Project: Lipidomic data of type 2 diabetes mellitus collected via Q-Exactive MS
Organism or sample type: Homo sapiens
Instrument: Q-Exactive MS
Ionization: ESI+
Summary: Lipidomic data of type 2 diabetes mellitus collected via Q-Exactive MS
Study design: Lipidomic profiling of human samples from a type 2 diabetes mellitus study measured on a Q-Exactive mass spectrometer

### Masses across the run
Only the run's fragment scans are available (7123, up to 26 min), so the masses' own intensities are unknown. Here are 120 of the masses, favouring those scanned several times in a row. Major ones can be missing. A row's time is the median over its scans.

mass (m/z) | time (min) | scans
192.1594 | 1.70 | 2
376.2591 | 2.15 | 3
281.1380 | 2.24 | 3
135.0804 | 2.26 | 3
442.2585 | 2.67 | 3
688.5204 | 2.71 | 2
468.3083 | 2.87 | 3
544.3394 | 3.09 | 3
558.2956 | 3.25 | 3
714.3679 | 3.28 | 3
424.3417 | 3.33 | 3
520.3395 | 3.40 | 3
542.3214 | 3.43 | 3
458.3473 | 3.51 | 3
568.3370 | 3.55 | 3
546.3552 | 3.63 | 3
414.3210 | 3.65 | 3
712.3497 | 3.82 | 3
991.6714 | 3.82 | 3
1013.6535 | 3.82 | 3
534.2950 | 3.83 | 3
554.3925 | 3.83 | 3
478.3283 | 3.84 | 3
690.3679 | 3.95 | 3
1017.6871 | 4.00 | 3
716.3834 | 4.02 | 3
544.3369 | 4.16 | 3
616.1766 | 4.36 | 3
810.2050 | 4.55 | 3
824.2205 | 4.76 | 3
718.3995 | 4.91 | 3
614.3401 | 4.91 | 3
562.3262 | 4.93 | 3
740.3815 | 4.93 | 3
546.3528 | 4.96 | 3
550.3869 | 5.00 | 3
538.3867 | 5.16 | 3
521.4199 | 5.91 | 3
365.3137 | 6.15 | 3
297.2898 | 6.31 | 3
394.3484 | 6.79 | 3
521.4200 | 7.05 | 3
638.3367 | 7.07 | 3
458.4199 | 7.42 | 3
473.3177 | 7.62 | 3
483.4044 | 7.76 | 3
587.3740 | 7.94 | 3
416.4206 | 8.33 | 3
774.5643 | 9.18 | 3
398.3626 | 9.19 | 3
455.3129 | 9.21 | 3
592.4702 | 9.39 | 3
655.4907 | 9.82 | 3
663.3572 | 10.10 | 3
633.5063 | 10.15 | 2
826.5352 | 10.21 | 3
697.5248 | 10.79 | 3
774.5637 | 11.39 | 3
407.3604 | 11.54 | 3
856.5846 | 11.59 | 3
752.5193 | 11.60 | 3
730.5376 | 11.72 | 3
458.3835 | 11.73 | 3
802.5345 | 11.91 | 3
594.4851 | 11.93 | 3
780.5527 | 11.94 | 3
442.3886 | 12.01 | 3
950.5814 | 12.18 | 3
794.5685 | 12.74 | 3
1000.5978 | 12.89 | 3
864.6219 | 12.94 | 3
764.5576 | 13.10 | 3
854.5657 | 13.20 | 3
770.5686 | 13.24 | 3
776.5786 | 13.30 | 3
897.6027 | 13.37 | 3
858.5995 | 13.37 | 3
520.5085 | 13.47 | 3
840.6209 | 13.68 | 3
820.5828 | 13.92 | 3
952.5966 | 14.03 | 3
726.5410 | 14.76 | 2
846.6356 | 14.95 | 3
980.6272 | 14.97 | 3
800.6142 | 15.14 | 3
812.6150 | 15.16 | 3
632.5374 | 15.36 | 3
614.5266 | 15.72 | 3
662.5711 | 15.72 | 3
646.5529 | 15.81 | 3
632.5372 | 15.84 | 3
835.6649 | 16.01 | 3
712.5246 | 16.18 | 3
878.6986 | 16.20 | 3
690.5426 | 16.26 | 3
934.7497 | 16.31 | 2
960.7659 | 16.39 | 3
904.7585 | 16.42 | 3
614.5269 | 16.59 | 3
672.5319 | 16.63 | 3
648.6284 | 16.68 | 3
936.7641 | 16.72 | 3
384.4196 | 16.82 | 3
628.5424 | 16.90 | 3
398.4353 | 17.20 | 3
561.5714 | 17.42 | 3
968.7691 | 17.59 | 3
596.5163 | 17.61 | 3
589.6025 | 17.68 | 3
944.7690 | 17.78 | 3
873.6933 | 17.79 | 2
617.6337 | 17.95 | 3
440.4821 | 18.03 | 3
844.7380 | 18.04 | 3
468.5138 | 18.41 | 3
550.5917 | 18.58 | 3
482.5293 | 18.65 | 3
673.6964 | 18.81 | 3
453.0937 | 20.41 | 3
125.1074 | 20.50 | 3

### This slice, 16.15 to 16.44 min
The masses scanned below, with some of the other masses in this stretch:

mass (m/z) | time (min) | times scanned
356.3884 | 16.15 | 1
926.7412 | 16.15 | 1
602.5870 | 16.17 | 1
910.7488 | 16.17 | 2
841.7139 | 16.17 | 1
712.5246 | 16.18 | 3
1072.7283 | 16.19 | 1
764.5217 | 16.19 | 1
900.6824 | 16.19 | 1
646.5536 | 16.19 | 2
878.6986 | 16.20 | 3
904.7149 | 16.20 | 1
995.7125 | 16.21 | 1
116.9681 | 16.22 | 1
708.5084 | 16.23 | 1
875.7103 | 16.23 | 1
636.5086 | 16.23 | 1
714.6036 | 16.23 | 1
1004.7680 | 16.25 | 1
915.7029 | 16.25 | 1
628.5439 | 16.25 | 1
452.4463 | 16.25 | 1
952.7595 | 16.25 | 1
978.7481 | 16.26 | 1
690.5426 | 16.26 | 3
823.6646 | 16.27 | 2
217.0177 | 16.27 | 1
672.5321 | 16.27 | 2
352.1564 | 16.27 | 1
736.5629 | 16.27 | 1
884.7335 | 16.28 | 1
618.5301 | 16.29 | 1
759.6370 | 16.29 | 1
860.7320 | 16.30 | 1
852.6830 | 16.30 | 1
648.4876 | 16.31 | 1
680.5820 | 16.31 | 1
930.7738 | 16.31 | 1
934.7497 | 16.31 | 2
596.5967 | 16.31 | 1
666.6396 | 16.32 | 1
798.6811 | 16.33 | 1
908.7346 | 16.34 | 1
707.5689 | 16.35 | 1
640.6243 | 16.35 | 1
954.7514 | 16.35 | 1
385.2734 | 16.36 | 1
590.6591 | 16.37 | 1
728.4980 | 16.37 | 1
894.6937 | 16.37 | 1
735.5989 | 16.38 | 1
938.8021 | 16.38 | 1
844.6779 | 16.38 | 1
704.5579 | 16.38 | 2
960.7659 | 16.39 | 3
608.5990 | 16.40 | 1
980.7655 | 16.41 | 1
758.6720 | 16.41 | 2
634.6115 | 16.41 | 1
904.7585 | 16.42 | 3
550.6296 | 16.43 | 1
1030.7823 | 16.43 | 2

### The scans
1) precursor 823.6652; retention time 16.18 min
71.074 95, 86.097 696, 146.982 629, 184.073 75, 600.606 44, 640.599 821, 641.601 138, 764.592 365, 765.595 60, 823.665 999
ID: The ion is C46H93N2NaO6P+. Likely class: Sphingolipids.
Annotated peaks:
- 823.665: C46H93N2NaO6P+ (precursor)
- 764.592: C43H84NNaO6P+
- 600.606: C39H79NNaO+
- 146.982: C2H5NaO4P+
- 86.097: C5H12N+

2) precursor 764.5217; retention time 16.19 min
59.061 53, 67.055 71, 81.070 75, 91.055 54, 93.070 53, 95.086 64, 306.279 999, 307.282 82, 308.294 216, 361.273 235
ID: Best ion formula, uncertain: C43H75NO8P+.

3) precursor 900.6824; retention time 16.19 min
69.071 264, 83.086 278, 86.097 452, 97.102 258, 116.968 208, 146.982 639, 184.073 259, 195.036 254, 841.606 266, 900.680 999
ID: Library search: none. Formula: undetermined. Fragments with one fitting formula: 97.102 C7H13+, 86.097 C5H12N+, 83.086 C6H11+, 69.071 C5H9+.

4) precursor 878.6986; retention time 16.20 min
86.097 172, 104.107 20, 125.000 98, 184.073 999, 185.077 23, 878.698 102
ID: ether phosphatidylcholine; PC O-44:5; C52H96NO7P; [M+H]+.
Annotated peaks:
- 878.698: C52H97NO7P+ (precursor)
- 184.073: C5H15NO4P+
- 125.000: C2H6O4P+
- 86.097: C5H12N+

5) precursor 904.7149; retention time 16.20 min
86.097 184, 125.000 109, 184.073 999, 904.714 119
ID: Likely formula C54H98NO7P ([M+H]+, ion C54H99NO7P+).
Annotated peaks:
- 904.714: C54H99NO7P+ (precursor)
- 184.073: C5H15NO4P+
- 125.000: C2H6O4P+
- 86.097: C5H12N+

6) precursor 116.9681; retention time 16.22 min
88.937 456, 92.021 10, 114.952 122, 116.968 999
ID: Likely inorganic or metal-containing ion.

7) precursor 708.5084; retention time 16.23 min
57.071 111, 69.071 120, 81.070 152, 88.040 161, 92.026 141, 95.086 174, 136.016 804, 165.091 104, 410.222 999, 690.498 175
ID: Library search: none. Formula: undetermined. Fragments with one fitting formula: 95.086 C7H11+, 88.040 C3H6NO2+, 81.070 C6H9+, 69.071 C5H9+.

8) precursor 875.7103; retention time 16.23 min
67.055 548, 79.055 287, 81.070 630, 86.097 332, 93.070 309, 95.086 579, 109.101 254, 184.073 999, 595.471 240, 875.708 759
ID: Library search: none. Formula: undetermined. Fragments with one fitting formula: 109.101 C8H13+, 95.086 C7H11+, 93.070 C7H9+, 86.097 C5H12N+, 81.070 C6H9+, 79.055 C6H7+, 67.055 C5H7+.

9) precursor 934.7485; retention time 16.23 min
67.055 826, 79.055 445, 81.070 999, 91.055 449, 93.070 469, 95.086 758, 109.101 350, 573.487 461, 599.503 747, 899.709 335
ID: Best ion formula, uncertain: C57H101NNaO7+. Another ion of the same compound would help confirm this.
Annotated peaks:
- 573.487: C35H66NaO4+
- 109.101: C8H13+
- 95.086: C7H11+
- 93.070: C7H9+
- 91.055: C7H7+
- 81.070: C6H9+
- 79.055: C6H7+
- 67.055: C5H7+

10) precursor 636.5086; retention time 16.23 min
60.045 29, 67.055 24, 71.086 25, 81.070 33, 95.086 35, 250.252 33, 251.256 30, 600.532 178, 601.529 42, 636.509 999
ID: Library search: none. Formula: undetermined. Fragments with one fitting formula: 95.086 C7H11+, 81.070 C6H9+, 71.086 C5H11+, 67.055 C5H7+, 60.045 C2H6NO+.

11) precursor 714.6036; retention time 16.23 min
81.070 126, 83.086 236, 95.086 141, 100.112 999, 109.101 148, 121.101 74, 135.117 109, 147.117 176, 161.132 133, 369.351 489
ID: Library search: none. Formula: undetermined. Fragments with one fitting formula: 135.117 C10H15+, 121.101 C9H13+, 109.101 C8H13+, 100.112 C6H14N+, 95.086 C7H11+, 83.086 C6H11+, 81.070 C6H9+.

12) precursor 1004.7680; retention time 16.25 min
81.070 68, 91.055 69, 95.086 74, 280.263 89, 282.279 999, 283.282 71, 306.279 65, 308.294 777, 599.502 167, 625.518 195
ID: Best ion formula, uncertain: C59H107NO9P+.

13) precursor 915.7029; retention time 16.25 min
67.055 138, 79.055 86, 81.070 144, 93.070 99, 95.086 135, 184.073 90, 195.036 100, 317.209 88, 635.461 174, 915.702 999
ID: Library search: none. Formula: undetermined. Fragments with one fitting formula: 95.086 C7H11+, 93.070 C7H9+, 81.070 C6H9+, 79.055 C6H7+, 67.055 C5H7+.

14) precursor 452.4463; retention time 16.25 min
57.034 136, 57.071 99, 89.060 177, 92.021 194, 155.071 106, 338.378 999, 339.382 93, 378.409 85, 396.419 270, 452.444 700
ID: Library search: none. Formula: undetermined. Fragments with one fitting formula: 155.071 C8H11O3+, 89.060 C4H9O2+. Commonly read as 89.060 (polyethylene glycol unit), though other structures fit.

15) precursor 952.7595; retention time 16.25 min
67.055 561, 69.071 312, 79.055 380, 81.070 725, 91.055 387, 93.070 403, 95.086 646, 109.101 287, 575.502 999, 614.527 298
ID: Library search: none. Formula: undetermined. Fragments with one fitting formula: 109.101 C8H13+, 95.086 C7H11+, 93.070 C7H9+, 91.055 C7H7+, 81.070 C6H9+, 79.055 C6H7+, 69.071 C5H9+, 67.055 C5H7+. Commonly read as 91.055 (benzyl or tropylium), though other structures fit.

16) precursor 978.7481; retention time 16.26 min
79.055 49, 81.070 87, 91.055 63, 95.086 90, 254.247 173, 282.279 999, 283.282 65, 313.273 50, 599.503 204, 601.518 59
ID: Best ion formula, uncertain: C57H105NO9P+.

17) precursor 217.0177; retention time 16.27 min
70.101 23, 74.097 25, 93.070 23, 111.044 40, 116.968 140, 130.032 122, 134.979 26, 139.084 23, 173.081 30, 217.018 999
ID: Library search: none. Formula: undetermined. Fragments with one fitting formula: 111.044 C6H7O2+, 93.070 C7H9+.

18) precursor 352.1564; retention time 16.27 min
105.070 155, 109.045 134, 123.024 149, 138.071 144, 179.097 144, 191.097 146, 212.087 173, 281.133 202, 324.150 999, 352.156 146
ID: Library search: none. Formula: undetermined. Fragments with one fitting formula: 105.070 C8H9+.

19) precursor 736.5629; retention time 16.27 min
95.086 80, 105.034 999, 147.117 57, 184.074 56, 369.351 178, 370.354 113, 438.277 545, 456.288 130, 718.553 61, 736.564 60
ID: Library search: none. Formula: undetermined. Fragments with one fitting formula: 147.117 C11H15+, 95.086 C7H11+.

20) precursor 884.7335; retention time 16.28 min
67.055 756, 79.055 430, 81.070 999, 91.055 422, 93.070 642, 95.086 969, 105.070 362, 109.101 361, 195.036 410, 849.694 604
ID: Likely formula C55H94O7 ([M+NH4]+, ion C55H98NO7+).
Annotated peaks:
- 109.101: C8H13+
- 105.070: C8H9+
- 95.086: C7H11+
- 93.070: C7H9+
- 91.055: C7H7+
- 81.070: C6H9+
- 79.055: C6H7+
- 67.055: C5H7+

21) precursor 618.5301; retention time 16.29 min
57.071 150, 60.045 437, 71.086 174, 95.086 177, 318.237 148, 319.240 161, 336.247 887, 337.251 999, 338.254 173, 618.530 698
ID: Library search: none. Formula: undetermined. Fragments with one fitting formula: 95.086 C7H11+, 71.086 C5H11+.

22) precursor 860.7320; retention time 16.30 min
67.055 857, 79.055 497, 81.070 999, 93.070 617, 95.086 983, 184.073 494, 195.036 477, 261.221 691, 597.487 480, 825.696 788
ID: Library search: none. Formula: undetermined. Precursor loses H2O + NH3 to 825.696. Fragments with one fitting formula: 95.086 C7H11+, 93.070 C7H9+, 81.070 C6H9+, 79.055 C6H7+, 67.055 C5H7+.

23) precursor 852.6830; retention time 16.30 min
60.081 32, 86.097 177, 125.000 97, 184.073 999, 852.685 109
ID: Level 3: PC O-42:4 | C50H94NO7P | [M+H]+.
Annotated peaks:
- 852.685: C50H95NO7P+ (precursor)
- 184.073: C5H15NO4P+
- 125.000: C2H6O4P+
- 86.097: C5H12N+

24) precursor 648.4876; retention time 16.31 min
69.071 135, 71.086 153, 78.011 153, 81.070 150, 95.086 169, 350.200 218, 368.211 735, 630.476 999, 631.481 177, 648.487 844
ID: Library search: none. Formula: undetermined. Fragments with one fitting formula: 95.086 C7H11+, 81.070 C6H9+, 71.086 C5H11+, 69.071 C5H9+.

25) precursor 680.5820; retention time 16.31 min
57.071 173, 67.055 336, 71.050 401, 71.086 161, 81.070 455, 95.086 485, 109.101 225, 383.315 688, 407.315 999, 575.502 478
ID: The ion is C41H78NO6+.
Annotated peaks:
- 109.101: C8H13+
- 95.086: C7H11+
- 81.070: C6H9+
- 71.086: C5H11+
- 71.050: C4H7O+
- 67.055: C5H7+
- 57.071: C4H9+

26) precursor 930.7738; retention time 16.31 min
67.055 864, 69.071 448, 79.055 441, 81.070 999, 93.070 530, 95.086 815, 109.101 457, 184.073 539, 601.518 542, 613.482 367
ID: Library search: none. Formula: undetermined. Fragments with one fitting formula: 109.101 C8H13+, 95.086 C7H11+, 93.070 C7H9+, 81.070 C6H9+, 79.055 C6H7+, 69.071 C5H9+, 67.055 C5H7+.

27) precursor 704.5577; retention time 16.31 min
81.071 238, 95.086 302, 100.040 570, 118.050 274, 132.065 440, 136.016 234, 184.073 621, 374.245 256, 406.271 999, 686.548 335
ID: Level 3: PC O-31:1 | C39H78NO7P | [M+H]+.
Annotated peaks:
- 686.548: C39H77NO6P+
- 374.245: C23H34O4+•
- 184.073: C5H15NO4P+
- 136.016: C3H7NO3P+
- 132.065: C5H10NO3+
- 118.050: C4H8NO3+
- 100.040: C4H6NO2+
- 95.086: C7H11+
- 81.071: C6H9+

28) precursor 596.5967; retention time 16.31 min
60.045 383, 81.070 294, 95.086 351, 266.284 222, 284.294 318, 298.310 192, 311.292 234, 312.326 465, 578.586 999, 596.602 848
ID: The ion is C38H78NO3+.

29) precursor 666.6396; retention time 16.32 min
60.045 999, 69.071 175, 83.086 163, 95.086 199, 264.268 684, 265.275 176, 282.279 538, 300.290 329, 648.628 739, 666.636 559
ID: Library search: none. Formula: undetermined. Fragments with one fitting formula: 95.086 C7H11+, 83.086 C6H11+, 69.071 C5H9+.

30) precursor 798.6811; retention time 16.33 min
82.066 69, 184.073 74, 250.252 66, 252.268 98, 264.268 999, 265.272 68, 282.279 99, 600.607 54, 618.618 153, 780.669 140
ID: HexCer 18:1;O2/23:0, C47H91NO8, [M+H]+; hexosylceramide by its class-specific fragments.
Annotated peaks:
- 82.066: C5H8N+

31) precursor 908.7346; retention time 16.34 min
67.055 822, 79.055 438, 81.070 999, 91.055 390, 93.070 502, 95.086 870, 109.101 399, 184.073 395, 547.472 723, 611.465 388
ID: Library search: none. Formula: undetermined. Fragments with one fitting formula: 109.101 C8H13+, 95.086 C7H11+, 93.070 C7H9+, 91.055 C7H7+, 81.070 C6H9+, 79.055 C6H7+, 67.055 C5H7+. Commonly read as 91.055 (benzyl or tropylium), though other structures fit.

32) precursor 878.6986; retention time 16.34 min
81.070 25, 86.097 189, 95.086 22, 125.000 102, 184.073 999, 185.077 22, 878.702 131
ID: ether phosphatidylcholine; PC O-44:5; C52H96NO7P; [M+H]+.
Annotated peaks:
- 878.702: C52H97NO7P+ (precursor)
- 184.073: C5H15NO4P+
- 125.000: C2H6O4P+
- 86.097: C5H12N+

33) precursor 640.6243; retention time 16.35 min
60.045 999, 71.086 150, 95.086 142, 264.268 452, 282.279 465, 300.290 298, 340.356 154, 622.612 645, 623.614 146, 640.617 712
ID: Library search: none. Formula: undetermined. Fragments with one fitting formula: 95.086 C7H11+, 71.086 C5H11+.

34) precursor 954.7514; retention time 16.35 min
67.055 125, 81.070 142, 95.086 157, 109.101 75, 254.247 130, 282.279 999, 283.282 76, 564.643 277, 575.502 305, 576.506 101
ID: Best ion formula, uncertain: C55H105NO9P+.

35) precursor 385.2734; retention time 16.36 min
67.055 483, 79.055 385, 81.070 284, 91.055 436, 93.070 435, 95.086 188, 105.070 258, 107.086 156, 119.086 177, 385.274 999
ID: The ion is C25H37O3+.
Annotated peaks:
- 385.274: C25H37O3+ (precursor)
- 119.086: C9H11+
- 107.086: C8H11+
- 105.070: C8H9+
- 95.086: C7H11+
- 93.070: C7H9+
- 91.055: C7H7+
- 81.070: C6H9+
- 79.055: C6H7+
- 67.055: C5H7+

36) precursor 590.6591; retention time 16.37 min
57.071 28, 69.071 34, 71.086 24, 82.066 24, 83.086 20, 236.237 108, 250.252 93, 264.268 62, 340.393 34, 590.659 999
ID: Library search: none. Formula: undetermined. Fragments with one fitting formula: 83.086 C6H11+, 82.066 C5H8N+, 71.086 C5H11+, 69.071 C5H9+.

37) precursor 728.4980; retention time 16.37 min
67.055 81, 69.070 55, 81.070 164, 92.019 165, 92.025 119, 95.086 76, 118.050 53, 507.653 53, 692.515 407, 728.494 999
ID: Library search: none. Formula: undetermined. Fragments with one fitting formula: 118.050 C4H8NO3+, 95.086 C7H11+, 92.025 C4H2N3+, 81.070 C6H9+, 69.070 C5H9+.

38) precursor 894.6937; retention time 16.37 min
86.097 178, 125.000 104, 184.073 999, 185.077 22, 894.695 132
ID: [M+H]+ of PC 44:4, C52H96NO8P (rule-based lipid annotation).
Annotated peaks:
- 894.695: C52H97NO8P+ (precursor)
- 184.073: C5H15NO4P+
- 125.000: C2H6O4P+
- 86.097: C5H12N+

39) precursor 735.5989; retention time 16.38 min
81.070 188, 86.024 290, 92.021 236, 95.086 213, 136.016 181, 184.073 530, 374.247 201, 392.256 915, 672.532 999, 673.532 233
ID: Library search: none. Formula: undetermined. Fragments with one fitting formula: 95.086 C7H11+, 86.024 C3H4NO2+, 81.070 C6H9+.

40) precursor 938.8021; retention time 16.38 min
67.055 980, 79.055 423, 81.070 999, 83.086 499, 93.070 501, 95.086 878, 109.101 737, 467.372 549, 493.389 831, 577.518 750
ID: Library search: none. Formula: undetermined. Fragments with one fitting formula: 109.101 C8H13+, 95.086 C7H11+, 93.070 C7H9+, 83.086 C6H11+, 81.070 C6H9+, 79.055 C6H7+, 67.055 C5H7+.

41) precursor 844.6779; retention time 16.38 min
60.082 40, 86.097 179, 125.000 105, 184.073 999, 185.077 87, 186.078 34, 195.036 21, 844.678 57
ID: Level 3: PC 40:1 | C48H94NO8P | [M+H]+.
Annotated peaks:
- 844.678: C48H95NO8P+ (precursor)
- 184.073: C5H15NO4P+
- 125.000: C2H6O4P+
- 86.097: C5H12N+

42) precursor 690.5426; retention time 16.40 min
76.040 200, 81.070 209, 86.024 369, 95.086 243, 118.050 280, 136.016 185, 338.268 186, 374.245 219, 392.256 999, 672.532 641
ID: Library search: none. Ranked ion formulas (unconfirmed): C43H73NNaO4+, score 0.14. Fragments with one fitting formula: 118.050 C4H8NO3+, 95.086 C7H11+, 86.024 C3H4NO2+, 81.070 C6H9+, 76.040 C2H6NO2+.

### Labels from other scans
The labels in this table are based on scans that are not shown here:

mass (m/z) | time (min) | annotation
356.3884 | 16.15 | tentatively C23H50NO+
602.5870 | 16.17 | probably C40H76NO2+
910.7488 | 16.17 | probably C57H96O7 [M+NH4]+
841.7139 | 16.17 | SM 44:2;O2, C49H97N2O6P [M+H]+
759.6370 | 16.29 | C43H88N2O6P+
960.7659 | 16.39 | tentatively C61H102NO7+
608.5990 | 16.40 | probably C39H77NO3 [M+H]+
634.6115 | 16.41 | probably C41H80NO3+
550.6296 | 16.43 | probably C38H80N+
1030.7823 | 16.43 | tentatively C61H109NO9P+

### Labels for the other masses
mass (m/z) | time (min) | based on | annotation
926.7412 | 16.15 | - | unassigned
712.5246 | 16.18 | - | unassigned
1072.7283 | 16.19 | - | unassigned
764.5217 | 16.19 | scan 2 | tentatively C43H75NO8P+
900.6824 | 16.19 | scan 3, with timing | probably [M+Na]+ of the molecule that gives 878.6986 (PC O-44:5)
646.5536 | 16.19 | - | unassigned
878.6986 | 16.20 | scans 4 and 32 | PC O-44:5, C52H96NO7P [M+H]+
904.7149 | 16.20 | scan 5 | probably C54H98NO7P [M+H]+
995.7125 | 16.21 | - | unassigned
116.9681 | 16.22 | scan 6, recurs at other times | probably an inorganic or metal-containing ion (perhaps background, or a peak's tail)
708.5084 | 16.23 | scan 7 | unassigned
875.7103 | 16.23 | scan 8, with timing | probably [M+H-H2O]+ of the molecule that gives 910.7488 (C57H96O7)
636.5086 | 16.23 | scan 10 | unassigned
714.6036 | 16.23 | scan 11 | unassigned
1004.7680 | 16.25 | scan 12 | tentatively C59H107NO9P+
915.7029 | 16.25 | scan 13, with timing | probably [M+Na]+ of the molecule that gives 910.7488 (C57H96O7)
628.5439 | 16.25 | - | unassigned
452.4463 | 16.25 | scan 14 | unassigned
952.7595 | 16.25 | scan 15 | unassigned
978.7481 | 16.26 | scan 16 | tentatively C57H105NO9P+
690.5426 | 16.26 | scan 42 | unassigned
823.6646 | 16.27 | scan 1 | C46H93N2NaO6P+
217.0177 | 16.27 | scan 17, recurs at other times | unassigned (perhaps background, or a peak's tail)
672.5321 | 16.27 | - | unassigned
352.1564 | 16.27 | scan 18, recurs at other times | unassigned (perhaps background, or a peak's tail)
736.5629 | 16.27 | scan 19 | unassigned
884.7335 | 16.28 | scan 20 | probably C55H94O7 [M+NH4]+
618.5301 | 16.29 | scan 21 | unassigned
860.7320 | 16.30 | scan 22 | unassigned
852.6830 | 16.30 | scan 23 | PC O-42:4, C50H94NO7P [M+H]+
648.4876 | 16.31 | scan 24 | unassigned
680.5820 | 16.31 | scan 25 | C41H78NO6+
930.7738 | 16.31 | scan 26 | unassigned
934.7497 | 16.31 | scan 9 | tentatively C57H101NNaO7+
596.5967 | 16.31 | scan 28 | probably C38H78NO3+
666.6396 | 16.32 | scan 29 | unassigned
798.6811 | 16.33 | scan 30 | HexCer 18:1;O2/23:0, C47H91NO8 [M+H]+
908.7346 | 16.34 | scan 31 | unassigned
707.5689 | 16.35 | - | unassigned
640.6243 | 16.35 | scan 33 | unassigned
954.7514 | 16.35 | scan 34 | tentatively C55H105NO9P+
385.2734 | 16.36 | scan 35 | C25H37O3+
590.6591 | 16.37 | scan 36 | unassigned
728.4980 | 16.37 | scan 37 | unassigned
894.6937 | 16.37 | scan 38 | PC 44:4, C52H96NO8P [M+H]+
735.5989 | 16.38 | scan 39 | unassigned
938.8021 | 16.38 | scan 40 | unassigned
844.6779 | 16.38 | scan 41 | PC 40:1, C48H94NO8P [M+H]+
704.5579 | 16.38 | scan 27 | PC O-31:1, C39H78NO7P [M+H]+
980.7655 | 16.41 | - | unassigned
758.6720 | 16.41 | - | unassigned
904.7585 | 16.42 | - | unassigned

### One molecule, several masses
- At 16.17 min, 3 masses probably come from one molecule, C57H96O7: 910.7488 [M+NH4]+, 915.7029 [M+Na]+ and 875.7103 [M+H-H2O]+.
- At 16.20 min, 2 masses probably come from one molecule, PC O-44:5 (C52H96NO7P): 878.6986 [M+H]+ and 900.6824 [M+Na]+.